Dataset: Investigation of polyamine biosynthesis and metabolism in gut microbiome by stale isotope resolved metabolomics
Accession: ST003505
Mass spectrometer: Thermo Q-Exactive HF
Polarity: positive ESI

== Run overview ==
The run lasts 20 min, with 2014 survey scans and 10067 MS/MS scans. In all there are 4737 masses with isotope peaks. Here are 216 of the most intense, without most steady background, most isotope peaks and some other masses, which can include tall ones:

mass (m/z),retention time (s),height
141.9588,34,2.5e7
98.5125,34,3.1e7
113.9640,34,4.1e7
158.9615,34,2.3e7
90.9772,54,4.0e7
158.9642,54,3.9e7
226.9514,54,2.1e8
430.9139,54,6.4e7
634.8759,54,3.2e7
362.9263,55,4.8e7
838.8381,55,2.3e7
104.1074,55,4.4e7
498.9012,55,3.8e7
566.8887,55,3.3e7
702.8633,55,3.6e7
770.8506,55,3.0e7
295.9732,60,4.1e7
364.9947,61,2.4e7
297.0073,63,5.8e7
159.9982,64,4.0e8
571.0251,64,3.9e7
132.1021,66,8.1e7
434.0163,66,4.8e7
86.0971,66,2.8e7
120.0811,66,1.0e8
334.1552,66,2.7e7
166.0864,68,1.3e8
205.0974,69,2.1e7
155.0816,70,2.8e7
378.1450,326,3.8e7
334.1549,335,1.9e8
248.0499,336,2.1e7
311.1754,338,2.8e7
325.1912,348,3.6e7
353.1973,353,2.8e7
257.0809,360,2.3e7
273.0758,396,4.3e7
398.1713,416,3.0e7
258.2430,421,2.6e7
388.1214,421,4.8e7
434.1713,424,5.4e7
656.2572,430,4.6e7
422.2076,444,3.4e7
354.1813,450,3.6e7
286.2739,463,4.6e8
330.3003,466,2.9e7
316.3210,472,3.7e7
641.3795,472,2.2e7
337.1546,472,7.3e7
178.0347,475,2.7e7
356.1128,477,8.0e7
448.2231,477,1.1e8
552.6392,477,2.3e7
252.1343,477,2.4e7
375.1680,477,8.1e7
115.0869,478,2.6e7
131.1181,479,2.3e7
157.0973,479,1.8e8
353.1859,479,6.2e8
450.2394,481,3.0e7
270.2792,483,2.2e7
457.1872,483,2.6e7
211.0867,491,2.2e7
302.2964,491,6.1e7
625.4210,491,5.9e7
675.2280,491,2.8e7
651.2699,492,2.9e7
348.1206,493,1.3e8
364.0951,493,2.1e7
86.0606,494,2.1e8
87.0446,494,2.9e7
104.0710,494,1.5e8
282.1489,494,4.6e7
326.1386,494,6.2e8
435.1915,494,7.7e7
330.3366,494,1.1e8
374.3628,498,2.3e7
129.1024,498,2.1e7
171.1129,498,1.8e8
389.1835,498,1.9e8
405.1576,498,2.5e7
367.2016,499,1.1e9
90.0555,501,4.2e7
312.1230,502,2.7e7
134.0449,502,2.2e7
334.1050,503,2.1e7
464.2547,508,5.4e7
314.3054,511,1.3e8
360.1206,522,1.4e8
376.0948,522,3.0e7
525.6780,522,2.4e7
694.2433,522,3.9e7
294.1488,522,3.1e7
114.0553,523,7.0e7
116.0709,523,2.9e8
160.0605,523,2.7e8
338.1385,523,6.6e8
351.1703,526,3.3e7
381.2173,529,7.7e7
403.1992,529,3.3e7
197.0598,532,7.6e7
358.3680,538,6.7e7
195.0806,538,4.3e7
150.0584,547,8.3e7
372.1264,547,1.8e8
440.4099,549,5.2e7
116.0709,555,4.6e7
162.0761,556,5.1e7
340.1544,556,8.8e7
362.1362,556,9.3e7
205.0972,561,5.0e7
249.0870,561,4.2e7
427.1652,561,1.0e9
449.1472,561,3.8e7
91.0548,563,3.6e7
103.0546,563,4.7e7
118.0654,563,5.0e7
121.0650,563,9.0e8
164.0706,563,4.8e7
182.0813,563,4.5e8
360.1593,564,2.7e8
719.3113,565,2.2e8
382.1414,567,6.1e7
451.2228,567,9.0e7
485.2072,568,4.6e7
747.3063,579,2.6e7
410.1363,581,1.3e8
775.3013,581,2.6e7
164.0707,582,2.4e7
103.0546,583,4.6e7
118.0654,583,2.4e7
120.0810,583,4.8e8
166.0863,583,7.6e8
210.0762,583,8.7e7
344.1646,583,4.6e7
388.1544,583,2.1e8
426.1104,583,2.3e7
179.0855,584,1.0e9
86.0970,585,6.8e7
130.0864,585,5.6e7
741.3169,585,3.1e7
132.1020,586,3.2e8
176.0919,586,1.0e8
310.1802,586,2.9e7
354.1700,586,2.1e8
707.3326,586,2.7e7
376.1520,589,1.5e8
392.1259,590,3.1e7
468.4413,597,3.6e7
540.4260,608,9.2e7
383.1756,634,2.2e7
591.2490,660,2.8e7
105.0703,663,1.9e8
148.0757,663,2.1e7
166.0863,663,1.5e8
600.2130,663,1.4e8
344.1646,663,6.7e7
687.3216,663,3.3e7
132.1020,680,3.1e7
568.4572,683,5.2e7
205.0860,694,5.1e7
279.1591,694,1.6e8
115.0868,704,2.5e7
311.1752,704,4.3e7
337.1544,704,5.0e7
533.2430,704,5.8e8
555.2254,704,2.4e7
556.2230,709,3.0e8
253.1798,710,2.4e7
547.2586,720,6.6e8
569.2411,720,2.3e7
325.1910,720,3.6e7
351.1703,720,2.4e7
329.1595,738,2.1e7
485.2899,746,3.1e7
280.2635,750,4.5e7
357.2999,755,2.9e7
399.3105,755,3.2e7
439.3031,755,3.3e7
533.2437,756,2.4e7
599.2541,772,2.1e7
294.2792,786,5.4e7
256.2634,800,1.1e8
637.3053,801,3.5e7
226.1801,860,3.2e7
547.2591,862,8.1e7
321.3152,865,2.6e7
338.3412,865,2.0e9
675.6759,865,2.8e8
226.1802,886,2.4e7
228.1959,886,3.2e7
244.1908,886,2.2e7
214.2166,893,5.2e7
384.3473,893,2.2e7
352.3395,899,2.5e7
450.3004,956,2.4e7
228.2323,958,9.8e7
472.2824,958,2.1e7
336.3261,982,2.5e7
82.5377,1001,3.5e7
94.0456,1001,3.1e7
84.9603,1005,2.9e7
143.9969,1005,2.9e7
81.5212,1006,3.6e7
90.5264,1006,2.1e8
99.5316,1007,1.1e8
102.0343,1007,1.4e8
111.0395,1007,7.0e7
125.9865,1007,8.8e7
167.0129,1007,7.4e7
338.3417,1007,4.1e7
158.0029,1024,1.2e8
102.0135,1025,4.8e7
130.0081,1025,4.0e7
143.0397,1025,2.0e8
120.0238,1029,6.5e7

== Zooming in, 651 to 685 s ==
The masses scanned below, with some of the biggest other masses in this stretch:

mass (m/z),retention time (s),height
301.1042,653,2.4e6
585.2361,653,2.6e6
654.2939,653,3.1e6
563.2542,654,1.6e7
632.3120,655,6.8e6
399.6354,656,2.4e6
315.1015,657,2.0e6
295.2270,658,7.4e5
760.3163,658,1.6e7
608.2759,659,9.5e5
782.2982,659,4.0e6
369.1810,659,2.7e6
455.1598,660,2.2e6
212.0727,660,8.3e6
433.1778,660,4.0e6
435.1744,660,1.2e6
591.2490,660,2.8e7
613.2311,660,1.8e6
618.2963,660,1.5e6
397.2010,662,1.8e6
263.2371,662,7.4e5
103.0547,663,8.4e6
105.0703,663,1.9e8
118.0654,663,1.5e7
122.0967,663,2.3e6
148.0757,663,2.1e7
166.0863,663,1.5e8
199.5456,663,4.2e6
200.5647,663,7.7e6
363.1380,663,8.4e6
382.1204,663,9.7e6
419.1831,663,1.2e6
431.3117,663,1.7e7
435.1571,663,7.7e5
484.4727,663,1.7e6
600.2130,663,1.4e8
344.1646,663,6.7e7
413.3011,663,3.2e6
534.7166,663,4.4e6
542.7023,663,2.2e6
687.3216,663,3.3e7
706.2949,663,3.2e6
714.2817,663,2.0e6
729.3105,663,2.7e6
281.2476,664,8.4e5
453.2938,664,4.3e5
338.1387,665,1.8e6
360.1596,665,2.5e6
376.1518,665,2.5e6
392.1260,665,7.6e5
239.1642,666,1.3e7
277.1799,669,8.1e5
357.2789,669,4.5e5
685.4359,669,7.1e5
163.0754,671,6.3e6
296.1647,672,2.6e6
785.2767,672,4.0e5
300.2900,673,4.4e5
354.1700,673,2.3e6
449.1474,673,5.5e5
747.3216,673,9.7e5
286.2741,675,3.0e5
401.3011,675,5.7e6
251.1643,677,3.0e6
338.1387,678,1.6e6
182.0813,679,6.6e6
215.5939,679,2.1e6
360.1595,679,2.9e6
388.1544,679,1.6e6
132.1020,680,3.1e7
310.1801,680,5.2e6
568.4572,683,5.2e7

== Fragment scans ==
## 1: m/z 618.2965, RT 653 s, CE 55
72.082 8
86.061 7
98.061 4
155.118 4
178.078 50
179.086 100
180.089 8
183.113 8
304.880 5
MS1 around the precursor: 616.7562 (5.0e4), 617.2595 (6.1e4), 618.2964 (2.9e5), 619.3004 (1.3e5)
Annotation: Level 4: C28H37F2N9O5 | [M+H]+.
Peaks:
- m/z 72.082 C4H10N+
- m/z 86.061 C4H8NO+
- m/z 98.061 C5H8NO+
- m/z 178.078 C9H9FN3+
- m/z 183.113 C9H15N2O2+

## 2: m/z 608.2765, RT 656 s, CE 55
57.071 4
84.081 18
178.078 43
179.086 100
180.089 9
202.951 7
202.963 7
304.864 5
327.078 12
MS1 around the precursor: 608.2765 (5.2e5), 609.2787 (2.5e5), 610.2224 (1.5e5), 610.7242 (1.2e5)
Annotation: Tentatively Fmoc-Lys(Fmoc)-OH, O=C(NCCCCC(NC(=O)OCC1c2ccccc2-c2ccccc21)C(=O)O)OCC1c2ccccc2-c2ccccc21 (C36H34N2O6, [M+NH4]+). Likely class: Fluorenes.
Peaks:
- m/z 57.071 C4H9+
- m/z 84.081 C5H10N+
- m/z 178.078 C14H10+•
- m/z 179.086 C14H11+
- m/z 327.078 C20H11N2O3+
Possible structures for C36H34N2O6 [M+NH4]+ (probability):
- 0.65 Fmoc-Lys(Fmoc)-OH, O=C(NCCCCC(NC(=O)OCC1c2ccccc2-c2ccccc21)C(=O)O)OCC1c2ccccc2-c2ccccc21
- 0.03 CC(CCCNC(=O)OCC1c2ccccc2-c2ccccc21)(NC(=O)OCC1c2ccccc2-c2ccccc21)C(=O)O
- 0.03 NC(CCCCN(C(=O)OCC1c2ccccc2-c2ccccc21)C(=O)OCC1c2ccccc2-c2ccccc21)C(=O)O
- 0.29 something else

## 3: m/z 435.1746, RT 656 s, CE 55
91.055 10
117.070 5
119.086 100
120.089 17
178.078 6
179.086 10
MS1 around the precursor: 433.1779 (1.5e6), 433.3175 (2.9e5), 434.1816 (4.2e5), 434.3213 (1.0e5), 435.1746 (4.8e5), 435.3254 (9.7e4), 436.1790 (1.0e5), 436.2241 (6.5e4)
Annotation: Formula candidates: C33H23O+ 0.55. Assuming C33H23O+: fragment formulas: 179.086 C14H11+, 119.086 C9H11+, 117.070 C9H9+, 91.055 C7H7+.

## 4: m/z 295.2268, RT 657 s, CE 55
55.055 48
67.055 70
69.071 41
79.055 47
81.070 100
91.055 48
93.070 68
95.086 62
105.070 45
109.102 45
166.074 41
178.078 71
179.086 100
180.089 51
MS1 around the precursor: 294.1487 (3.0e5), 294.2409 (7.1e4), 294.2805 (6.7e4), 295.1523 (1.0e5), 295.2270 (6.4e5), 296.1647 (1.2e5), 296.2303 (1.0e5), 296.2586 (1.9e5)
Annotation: Likely formula C18H30O3 ([M+H]+, ion C18H31O3+).
Peaks:
- m/z 55.055 C4H7+
- m/z 67.055 C5H7+
- m/z 69.071 C5H9+
- m/z 79.055 C6H7+
- m/z 81.070 C6H9+
- m/z 91.055 C7H7+
- m/z 93.070 C7H9+
- m/z 95.086 C7H11+
- m/z 105.070 C8H9+
- m/z 109.102 C8H13+

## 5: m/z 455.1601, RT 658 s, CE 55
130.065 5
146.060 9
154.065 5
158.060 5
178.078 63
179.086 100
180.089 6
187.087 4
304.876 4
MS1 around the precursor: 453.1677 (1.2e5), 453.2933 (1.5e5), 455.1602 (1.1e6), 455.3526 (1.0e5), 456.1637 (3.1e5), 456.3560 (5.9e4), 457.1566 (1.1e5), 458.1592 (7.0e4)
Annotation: Ion formula probably C27H23N2O5+.
Peaks:
- m/z 130.065 C9H8N+
- m/z 146.060 C9H8NO+
- m/z 154.065 C11H8N+
- m/z 158.060 C10H8NO+
- m/z 178.078 C14H10+•
- m/z 179.086 C14H11+
- m/z 187.087 C11H11N2O+
Possible structures for C27H22N2O5 [M+H]+ (probability):
- 0.35 O=Cn1cc(CC(NC(=O)OCC2c3ccccc3-c3ccccc32)C(=O)O)c2ccccc21
- 0.04 O=CN(C(=O)OCC1c2ccccc2-c2ccccc21)C(Cc1c[nH]c2ccccc12)C(=O)O
- 0.03 O=Cc1[nH]c2ccccc2c1CC(NC(=O)OCC1c2ccccc2-c2ccccc21)C(=O)O
- 0.58 something else

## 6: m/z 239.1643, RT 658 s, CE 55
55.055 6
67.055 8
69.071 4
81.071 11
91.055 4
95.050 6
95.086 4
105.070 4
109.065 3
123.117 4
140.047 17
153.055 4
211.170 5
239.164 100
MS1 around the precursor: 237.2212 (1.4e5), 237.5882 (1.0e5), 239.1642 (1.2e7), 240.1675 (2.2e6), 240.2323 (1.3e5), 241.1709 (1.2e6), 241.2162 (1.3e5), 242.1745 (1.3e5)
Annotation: Likely formula C14H22O3 ([M+H]+, ion C14H23O3+). Likely class: Pyrans.
Peaks:
- m/z 55.055 C4H7+
- m/z 67.055 C5H7+
- m/z 69.071 C5H9+
- m/z 81.071 C6H9+
- m/z 91.055 C7H7+
- m/z 95.050 C6H7O+
- m/z 95.086 C7H11+
- m/z 105.070 C8H9+
- m/z 109.065 C7H9O+
- m/z 123.117 C9H15+
- m/z 140.047 C7H8O3+•
- m/z 153.055 C8H9O3+
- m/z 211.170 C13H23O2+
- m/z 239.164 precursor
Possible structures for C14H22O3 [M+H]+ (probability):
- 0.15 CCCCCCCCc1cc(OC)cc(=O)o1 (in silico)
- 0.85 something else

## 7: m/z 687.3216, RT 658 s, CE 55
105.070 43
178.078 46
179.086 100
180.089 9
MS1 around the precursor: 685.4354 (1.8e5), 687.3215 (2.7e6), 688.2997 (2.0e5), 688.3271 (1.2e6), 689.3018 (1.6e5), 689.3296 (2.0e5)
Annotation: Likely formula C23H21NO2 ([2M+H]+, ion C46H43N2O4+). This ion alone may not settle the call.
Peaks:
- m/z 105.070 C8H9+
- m/z 178.078 C14H10+•
- m/z 179.086 C14H11+

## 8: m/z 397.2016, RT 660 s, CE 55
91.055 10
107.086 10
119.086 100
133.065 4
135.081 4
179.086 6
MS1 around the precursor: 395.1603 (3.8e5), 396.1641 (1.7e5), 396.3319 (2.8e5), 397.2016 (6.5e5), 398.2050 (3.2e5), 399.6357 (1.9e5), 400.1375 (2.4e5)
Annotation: The ion is C24H29O5+.
Peaks:
- m/z 91.055 C7H7+
- m/z 107.086 C8H11+
- m/z 119.086 C9H11+
- m/z 133.065 C9H9O+
- m/z 135.081 C9H11O+
- m/z 179.086 C14H11+
Possible structures for C24H30O6 [M+H-H2O]+ (probability):
- 0.21 Dimethyldibenzylidene sorbitol, Cc1ccc(C2OC3COC(c4ccc(C)c(C)c4)OC3C(C(O)CO)O2)cc1C
- 0.07 Cc1ccc(C)c(C2OC3COC(c4cc(C)ccc4C)OC3C(C(O)CO)O2)c1
- 0.72 something else

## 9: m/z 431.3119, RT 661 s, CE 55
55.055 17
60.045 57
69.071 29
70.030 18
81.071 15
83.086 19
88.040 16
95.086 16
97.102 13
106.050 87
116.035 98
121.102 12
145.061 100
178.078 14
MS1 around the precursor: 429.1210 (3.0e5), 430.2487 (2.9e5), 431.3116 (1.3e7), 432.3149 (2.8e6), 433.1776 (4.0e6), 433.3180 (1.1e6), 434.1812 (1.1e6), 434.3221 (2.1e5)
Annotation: Likely formula C22H42N2O6 ([M+H]+, ion C22H43N2O6+). Likely class: Carboxylic acids and derivatives.
Peaks:
- m/z 55.055 C4H7+
- m/z 60.045 C2H6NO+
- m/z 69.071 C5H9+
- m/z 70.030 C3H4NO+
- m/z 81.071 C6H9+
- m/z 83.086 C6H11+
- m/z 88.040 C3H6NO2+
- m/z 95.086 C7H11+
- m/z 97.102 C7H13+
- m/z 106.050 C3H8NO3+
- m/z 116.035 C4H6NO3+
- m/z 121.102 C9H13+
- m/z 145.061 C5H9N2O3+
- m/z 178.078 C14H10+•
Possible structures for C22H42N2O6 [M+H]+ (probability):
- 0.10 N-3-hydroxy-13-methyl-hexadecanoyl glycyl-serine, CC(C)CCCCCCCCCCCC(O)CC(=O)NCC(=O)NC(CO)C(=O)O
- 0.90 something else

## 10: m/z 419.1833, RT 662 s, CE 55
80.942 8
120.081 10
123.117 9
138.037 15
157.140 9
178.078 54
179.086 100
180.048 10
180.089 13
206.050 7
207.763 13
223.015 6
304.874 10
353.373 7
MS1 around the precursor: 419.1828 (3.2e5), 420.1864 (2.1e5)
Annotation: Appears at about the same time as scan 8, and the two masses fit one molecule, C24H28O5, as [M+H]+ there and [M+Na]+ here. From this scan alone: Small ions: 123.117 C9H15+, 120.081 C8H10N+.

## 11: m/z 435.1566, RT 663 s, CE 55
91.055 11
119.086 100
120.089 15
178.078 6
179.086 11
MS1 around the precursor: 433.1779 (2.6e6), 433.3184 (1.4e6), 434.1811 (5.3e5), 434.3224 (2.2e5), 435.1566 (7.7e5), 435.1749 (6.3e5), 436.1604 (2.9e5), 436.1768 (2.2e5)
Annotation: Comes out with scan 8, and together they fit one molecule, C24H28O5, as [M+H]+ there and [M+K]+ here. So this ion is probably C24H28KO5+.
Peaks:
- m/z 91.055 C7H7+
- m/z 119.086 C9H11+
- m/z 179.086 C14H11+

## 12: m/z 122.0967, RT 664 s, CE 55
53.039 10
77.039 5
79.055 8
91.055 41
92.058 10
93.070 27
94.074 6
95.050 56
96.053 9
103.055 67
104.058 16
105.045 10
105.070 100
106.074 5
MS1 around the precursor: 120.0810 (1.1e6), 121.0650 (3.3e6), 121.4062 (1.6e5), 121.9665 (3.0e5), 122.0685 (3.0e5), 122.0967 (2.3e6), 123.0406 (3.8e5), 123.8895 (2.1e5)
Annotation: The ion is C8H12N+. Likely class: Organonitrogen compounds.
Peaks:
- m/z 53.039 C4H5+
- m/z 77.039 C6H5+
- m/z 79.055 C6H7+
- m/z 91.055 C7H7+
- m/z 93.070 C7H9+
- m/z 105.070 C8H9+

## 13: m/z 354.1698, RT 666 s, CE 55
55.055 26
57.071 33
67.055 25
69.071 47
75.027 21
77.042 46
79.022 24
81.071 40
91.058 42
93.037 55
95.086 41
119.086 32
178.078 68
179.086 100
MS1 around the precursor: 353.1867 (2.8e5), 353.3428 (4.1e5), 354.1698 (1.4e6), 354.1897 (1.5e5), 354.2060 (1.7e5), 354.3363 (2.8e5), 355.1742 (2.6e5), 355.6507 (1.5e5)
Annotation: The ion is C21H24NO4+.
Peaks:
- m/z 55.055 C4H7+
- m/z 57.071 C4H9+
- m/z 67.055 C5H7+
- m/z 69.071 C5H9+
- m/z 81.071 C6H9+
- m/z 95.086 C7H11+
- m/z 119.086 C9H11+
- m/z 178.078 C14H10+•
- m/z 179.086 C14H11+

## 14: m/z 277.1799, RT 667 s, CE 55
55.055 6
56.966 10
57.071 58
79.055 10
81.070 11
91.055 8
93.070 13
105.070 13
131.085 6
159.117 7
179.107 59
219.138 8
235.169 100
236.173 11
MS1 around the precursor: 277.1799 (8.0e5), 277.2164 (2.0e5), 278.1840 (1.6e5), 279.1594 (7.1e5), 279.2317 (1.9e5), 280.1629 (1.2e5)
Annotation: The ion is C17H25O3+.
Peaks:
- m/z 55.055 C4H7+
- m/z 57.071 C4H9+
- m/z 79.055 C6H7+
- m/z 81.070 C6H9+
- m/z 91.055 C7H7+
- m/z 93.070 C7H9+
- m/z 105.070 C8H9+
- m/z 131.085 C10H11+
- m/z 159.117 C12H15+
- m/z 179.107 C11H15O2+
- m/z 219.138 C14H19O2+
- m/z 235.169 C15H23O2+

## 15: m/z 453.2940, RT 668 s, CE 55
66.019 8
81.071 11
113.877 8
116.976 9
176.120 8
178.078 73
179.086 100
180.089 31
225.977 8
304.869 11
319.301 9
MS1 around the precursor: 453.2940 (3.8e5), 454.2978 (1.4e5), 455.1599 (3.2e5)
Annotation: Appears at about the same time as scan 9, and the two masses fit one molecule, C22H42N2O6, as [M+H]+ there and [M+Na]+ here. The ion is then C22H42N2NaO6+.
Peaks:
- m/z 81.071 C6H9+
- m/z 178.078 C14H10+•
- m/z 179.086 C14H11+

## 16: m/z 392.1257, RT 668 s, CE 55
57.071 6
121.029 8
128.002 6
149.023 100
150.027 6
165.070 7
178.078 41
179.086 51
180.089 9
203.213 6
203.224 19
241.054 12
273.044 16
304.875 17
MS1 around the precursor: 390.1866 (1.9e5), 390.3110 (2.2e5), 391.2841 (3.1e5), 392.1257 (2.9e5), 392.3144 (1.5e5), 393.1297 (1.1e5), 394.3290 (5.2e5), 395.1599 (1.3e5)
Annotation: The ion is C21H23KNO4+. This ion alone may not settle the call.
Peaks:
- m/z 57.071 C4H9+
- m/z 121.029 C7H5O2+
- m/z 149.023 C8H5O3+
- m/z 165.070 C13H9+
- m/z 178.078 C14H10+•
- m/z 179.086 C14H11+

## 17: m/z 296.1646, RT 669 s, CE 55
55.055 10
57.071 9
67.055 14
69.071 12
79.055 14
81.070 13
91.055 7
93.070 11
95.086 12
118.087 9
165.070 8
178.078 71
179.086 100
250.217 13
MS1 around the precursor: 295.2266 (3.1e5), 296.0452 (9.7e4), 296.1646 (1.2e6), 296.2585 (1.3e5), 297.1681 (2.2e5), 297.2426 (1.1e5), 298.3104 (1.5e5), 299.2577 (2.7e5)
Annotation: The ion is C19H22NO2+.
Peaks:
- m/z 55.055 C4H7+
- m/z 57.071 C4H9+
- m/z 67.055 C5H7+
- m/z 69.071 C5H9+
- m/z 79.055 C6H7+
- m/z 81.070 C6H9+
- m/z 91.055 C7H7+
- m/z 93.070 C7H9+
- m/z 95.086 C7H11+
- m/z 118.087 C5H12NO2+
- m/z 165.070 C13H9+
- m/z 178.078 C14H10+•
- m/z 179.086 C14H11+

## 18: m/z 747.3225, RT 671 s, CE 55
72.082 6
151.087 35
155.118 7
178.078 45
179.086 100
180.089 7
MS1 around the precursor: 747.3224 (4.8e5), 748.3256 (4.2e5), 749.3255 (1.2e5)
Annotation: Small ions: 155.118 C8H15N2O+, 151.087 C8H11N2O+, 72.082 C4H10N+.

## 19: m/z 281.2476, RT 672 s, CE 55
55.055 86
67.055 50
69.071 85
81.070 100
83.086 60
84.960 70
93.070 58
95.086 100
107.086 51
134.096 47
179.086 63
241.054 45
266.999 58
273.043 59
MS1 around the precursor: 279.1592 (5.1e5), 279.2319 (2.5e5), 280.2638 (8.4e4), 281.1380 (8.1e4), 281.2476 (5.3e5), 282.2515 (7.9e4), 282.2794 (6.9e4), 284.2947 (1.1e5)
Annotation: Tentatively the lipid FA 18:2 (C18H32O2, [M+H]+).
Peaks:
- m/z 55.055 C4H7+
- m/z 67.055 C5H7+
- m/z 69.071 C5H9+
- m/z 81.070 C6H9+
- m/z 83.086 C6H11+
- m/z 93.070 C7H9+
- m/z 95.086 C7H11+
- m/z 107.086 C8H11+

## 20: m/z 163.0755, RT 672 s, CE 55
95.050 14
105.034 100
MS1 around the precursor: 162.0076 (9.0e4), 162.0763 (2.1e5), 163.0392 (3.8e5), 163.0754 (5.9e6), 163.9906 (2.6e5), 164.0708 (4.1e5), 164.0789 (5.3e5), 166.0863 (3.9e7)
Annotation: The ion is C10H11O2+.
Peaks:
- m/z 95.050 C6H7O+
- m/z 105.034 C7H5O+

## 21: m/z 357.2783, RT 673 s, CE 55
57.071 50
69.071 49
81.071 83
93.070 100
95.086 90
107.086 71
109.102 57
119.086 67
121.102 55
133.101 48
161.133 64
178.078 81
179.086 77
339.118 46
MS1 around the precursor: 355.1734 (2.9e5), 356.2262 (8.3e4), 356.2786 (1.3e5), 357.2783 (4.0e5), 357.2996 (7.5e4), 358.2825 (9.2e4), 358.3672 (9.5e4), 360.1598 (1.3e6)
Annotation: Small ions: 161.133 C12H17+, 133.101 C10H13+, 121.102 C9H13+, 119.086 C9H11+, 109.102 C8H13+, 107.086 C8H11+, 95.086 C7H11+, 93.070 C7H9+, 81.071 C6H9+, 69.071 C5H9+.

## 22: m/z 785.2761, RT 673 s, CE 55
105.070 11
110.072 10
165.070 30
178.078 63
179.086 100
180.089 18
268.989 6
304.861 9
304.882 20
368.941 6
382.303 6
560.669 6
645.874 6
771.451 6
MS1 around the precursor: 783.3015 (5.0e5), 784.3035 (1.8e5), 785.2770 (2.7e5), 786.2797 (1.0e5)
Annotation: Small ions: 110.072 C5H8N3+, 105.070 C8H9+.

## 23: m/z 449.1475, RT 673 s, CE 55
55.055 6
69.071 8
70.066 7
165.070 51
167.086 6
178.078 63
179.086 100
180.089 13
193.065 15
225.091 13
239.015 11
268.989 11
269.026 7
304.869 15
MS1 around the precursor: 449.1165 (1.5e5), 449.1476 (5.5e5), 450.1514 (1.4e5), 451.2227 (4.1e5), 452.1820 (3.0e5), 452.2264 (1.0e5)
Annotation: Likely O=C(NC(Cc1c[nH]c2ccccc12)C(=O)O)OCC1c2ccccc2-c2ccccc21 (C26H22N2O4, [M+Na]+). Likely class: Fluorenes. This ion alone may not settle the call.
Peaks:
- m/z 55.055 C4H7+
- m/z 69.071 C5H9+
- m/z 70.066 C4H8N+
- m/z 165.070 C13H9+ from *C1c2ccccc2-c2ccccc21
- m/z 167.086 C13H11+ from *C1c2ccccc2-c2ccccc21
- m/z 178.078 C14H10+•
- m/z 179.086 C14H11+ from *CC1c2ccccc2-c2ccccc21
- m/z 193.065 C14H9O+
- m/z 225.091 C15H13O2+ from *C(=O)OCC1c2ccccc2-c2ccccc21

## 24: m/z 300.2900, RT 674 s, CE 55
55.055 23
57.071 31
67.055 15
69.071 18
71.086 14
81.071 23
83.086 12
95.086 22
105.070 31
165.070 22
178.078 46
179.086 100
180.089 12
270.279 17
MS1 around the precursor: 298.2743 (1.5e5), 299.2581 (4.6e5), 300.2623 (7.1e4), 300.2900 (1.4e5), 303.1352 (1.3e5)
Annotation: Ion formula probably C18H38NO2+.
Peaks:
- m/z 55.055 C4H7+
- m/z 57.071 C4H9+
- m/z 67.055 C5H7+
- m/z 69.071 C5H9+
- m/z 71.086 C5H11+
- m/z 81.071 C6H9+
- m/z 83.086 C6H11+
- m/z 95.086 C7H11+
- m/z 105.070 C8H9+

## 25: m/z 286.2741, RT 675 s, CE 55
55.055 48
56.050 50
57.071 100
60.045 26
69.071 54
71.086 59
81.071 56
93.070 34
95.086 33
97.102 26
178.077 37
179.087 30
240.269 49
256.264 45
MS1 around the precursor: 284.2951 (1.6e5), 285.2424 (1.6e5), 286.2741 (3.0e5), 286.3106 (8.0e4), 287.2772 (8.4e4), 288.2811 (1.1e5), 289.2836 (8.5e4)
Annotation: Likely formula C17H35NO2 ([M+H]+, ion C17H36NO2+).
Peaks:
- m/z 55.055 C4H7+
- m/z 56.050 C3H6N+
- m/z 57.071 C4H9+
- m/z 60.045 C2H6NO+
- m/z 69.071 C5H9+
- m/z 71.086 C5H11+
- m/z 81.071 C6H9+
- m/z 93.070 C7H9+
- m/z 95.086 C7H11+
- m/z 97.102 C7H13+
- m/z 240.269 C16H34N+
- m/z 256.264 C16H34NO+

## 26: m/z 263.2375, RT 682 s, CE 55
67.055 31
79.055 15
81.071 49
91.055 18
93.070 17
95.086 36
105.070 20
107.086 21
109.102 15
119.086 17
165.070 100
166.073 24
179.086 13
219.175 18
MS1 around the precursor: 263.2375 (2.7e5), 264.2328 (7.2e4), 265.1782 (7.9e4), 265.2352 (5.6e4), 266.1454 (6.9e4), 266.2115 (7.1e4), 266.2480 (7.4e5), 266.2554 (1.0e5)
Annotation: The ion is C18H31O+.
Peaks:
- m/z 67.055 C5H7+
- m/z 79.055 C6H7+
- m/z 81.071 C6H9+
- m/z 91.055 C7H7+
- m/z 93.070 C7H9+
- m/z 95.086 C7H11+
- m/z 105.070 C8H9+
- m/z 107.086 C8H11+
- m/z 109.102 C8H13+
- m/z 119.086 C9H11+
- m/z 219.175 C15H23O+
Possible structures for C18H30O [M+H]+ (probability):
- 0.17 2,4,6-Tri-tert-butylphenol, CC(C)(C)c1cc(C(C)(C)C)c(O)c(C(C)(C)C)c1
- 0.05 CC12CCC(O)CC1CCC1C3CCCC3CCC12
- 0.03 19-hydroxymyriophan, CC1(CO)CCCC2(C)C1CCC13CC1(C)CCC23
- 0.75 something else

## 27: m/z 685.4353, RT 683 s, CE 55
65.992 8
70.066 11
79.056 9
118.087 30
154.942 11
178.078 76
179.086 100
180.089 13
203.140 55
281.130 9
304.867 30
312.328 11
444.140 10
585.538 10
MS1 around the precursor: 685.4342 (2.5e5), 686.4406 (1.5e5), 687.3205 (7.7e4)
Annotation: Small ions: 118.087 C5H12NO2+, 70.066 C4H8N+.

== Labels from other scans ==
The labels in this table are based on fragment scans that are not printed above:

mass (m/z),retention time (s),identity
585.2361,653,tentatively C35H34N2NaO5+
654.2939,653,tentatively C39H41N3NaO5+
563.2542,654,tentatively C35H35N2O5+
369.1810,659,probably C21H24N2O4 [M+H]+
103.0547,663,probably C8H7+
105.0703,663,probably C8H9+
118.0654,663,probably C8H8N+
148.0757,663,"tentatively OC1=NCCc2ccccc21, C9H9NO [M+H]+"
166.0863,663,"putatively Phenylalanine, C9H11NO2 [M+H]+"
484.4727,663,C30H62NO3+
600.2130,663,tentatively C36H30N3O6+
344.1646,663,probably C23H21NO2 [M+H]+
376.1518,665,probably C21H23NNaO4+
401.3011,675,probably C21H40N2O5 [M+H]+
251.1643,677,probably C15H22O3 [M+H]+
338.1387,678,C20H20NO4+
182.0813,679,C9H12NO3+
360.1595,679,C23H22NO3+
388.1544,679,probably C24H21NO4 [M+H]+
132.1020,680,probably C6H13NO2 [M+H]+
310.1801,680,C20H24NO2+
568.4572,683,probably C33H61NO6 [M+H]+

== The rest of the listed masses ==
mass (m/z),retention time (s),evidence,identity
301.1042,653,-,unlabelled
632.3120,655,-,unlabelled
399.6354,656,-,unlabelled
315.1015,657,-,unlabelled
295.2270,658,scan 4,probably C18H30O3 [M+H]+
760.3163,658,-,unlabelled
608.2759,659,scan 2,"tentatively Fmoc-Lys(Fmoc)-OH, C36H34N2O6 [M+NH4]+"
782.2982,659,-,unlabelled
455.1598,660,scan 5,tentatively C27H23N2O5+
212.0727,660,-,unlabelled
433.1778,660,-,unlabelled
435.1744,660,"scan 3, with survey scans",probably an isotope peak of 433.1778
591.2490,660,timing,probably [M+H]+ of the molecule that gives 608.2759 (tentatively Fmoc-Lys(Fmoc)-OH)
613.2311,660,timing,probably [M+Na]+ of the molecule that gives 608.2759 (tentatively Fmoc-Lys(Fmoc)-OH)
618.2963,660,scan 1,probably C28H37F2N9O5 [M+H]+
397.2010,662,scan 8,"C24H29O5+, which with 419.1831 and 435.1571 fits [M+H]+ of C24H28O5"
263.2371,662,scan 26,C18H31O+
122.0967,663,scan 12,C8H12N+
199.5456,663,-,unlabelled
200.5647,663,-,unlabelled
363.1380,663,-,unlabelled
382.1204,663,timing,probably [M+K]+ of the molecule that gives 344.1646 (C23H21NO2)
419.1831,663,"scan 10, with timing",probably [M+Na]+ of the molecule that gives 397.2010 (C24H28O5)
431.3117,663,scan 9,probably C22H42N2O6 [M+H]+
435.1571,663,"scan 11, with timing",probably [M+K]+ of the molecule that gives 397.2010 (C24H28O5)
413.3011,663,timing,probably [M+H-H2O]+ of the molecule that gives 431.3117 (C22H42N2O6)
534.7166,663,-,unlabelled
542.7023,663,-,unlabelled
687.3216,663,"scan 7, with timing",probably [2M+H]+ of the molecule that gives 344.1646 (C23H21NO2)
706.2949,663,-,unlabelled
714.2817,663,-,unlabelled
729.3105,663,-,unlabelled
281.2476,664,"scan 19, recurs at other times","tentatively FA 18:2, C18H32O2 [M+H]+ (perhaps background, or a peak's tail)"
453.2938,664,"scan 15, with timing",probably [M+Na]+ of the molecule that gives 431.3117 (C22H42N2O6)
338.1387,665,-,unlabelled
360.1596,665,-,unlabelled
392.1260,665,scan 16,probably C21H23KNO4+
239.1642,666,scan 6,probably C14H22O3 [M+H]+
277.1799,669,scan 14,C17H25O3+
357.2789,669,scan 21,unlabelled
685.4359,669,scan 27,unlabelled
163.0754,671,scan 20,C10H11O2+
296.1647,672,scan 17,C19H22NO2+
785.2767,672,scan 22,unlabelled
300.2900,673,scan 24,tentatively C18H38NO2+
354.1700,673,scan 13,C21H24NO4+
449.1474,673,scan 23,"likely O=C(NC(Cc1c[nH]c2ccccc12)C(=O)O)OCC1c2ccccc2-c2ccccc21, C26H22N2O4 [M+Na]+"
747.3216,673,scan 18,unlabelled
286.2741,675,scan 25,probably C17H35NO2 [M+H]+
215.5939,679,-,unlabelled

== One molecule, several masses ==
- At 659 s, 3 masses probably come from one molecule, tentatively Fmoc-Lys(Fmoc)-OH (C36H34N2O6): 608.2759 [M+NH4]+, 591.2490 [M+H]+ and 613.2311 [M+Na]+.
- At 662 s, 3 masses probably come from one molecule, C24H28O5: 397.2010 [M+H]+, 419.1831 [M+Na]+ and 435.1571 [M+K]+.
- At 663 s, 3 masses probably come from one molecule, C22H42N2O6: 431.3117 [M+H]+, 453.2938 [M+Na]+ and 413.3011 [M+H-H2O]+.
- At 663 s, 3 masses probably come from one molecule, C23H21NO2: 344.1646 [M+H]+, 382.1204 [M+K]+ and 687.3216 [2M+H]+.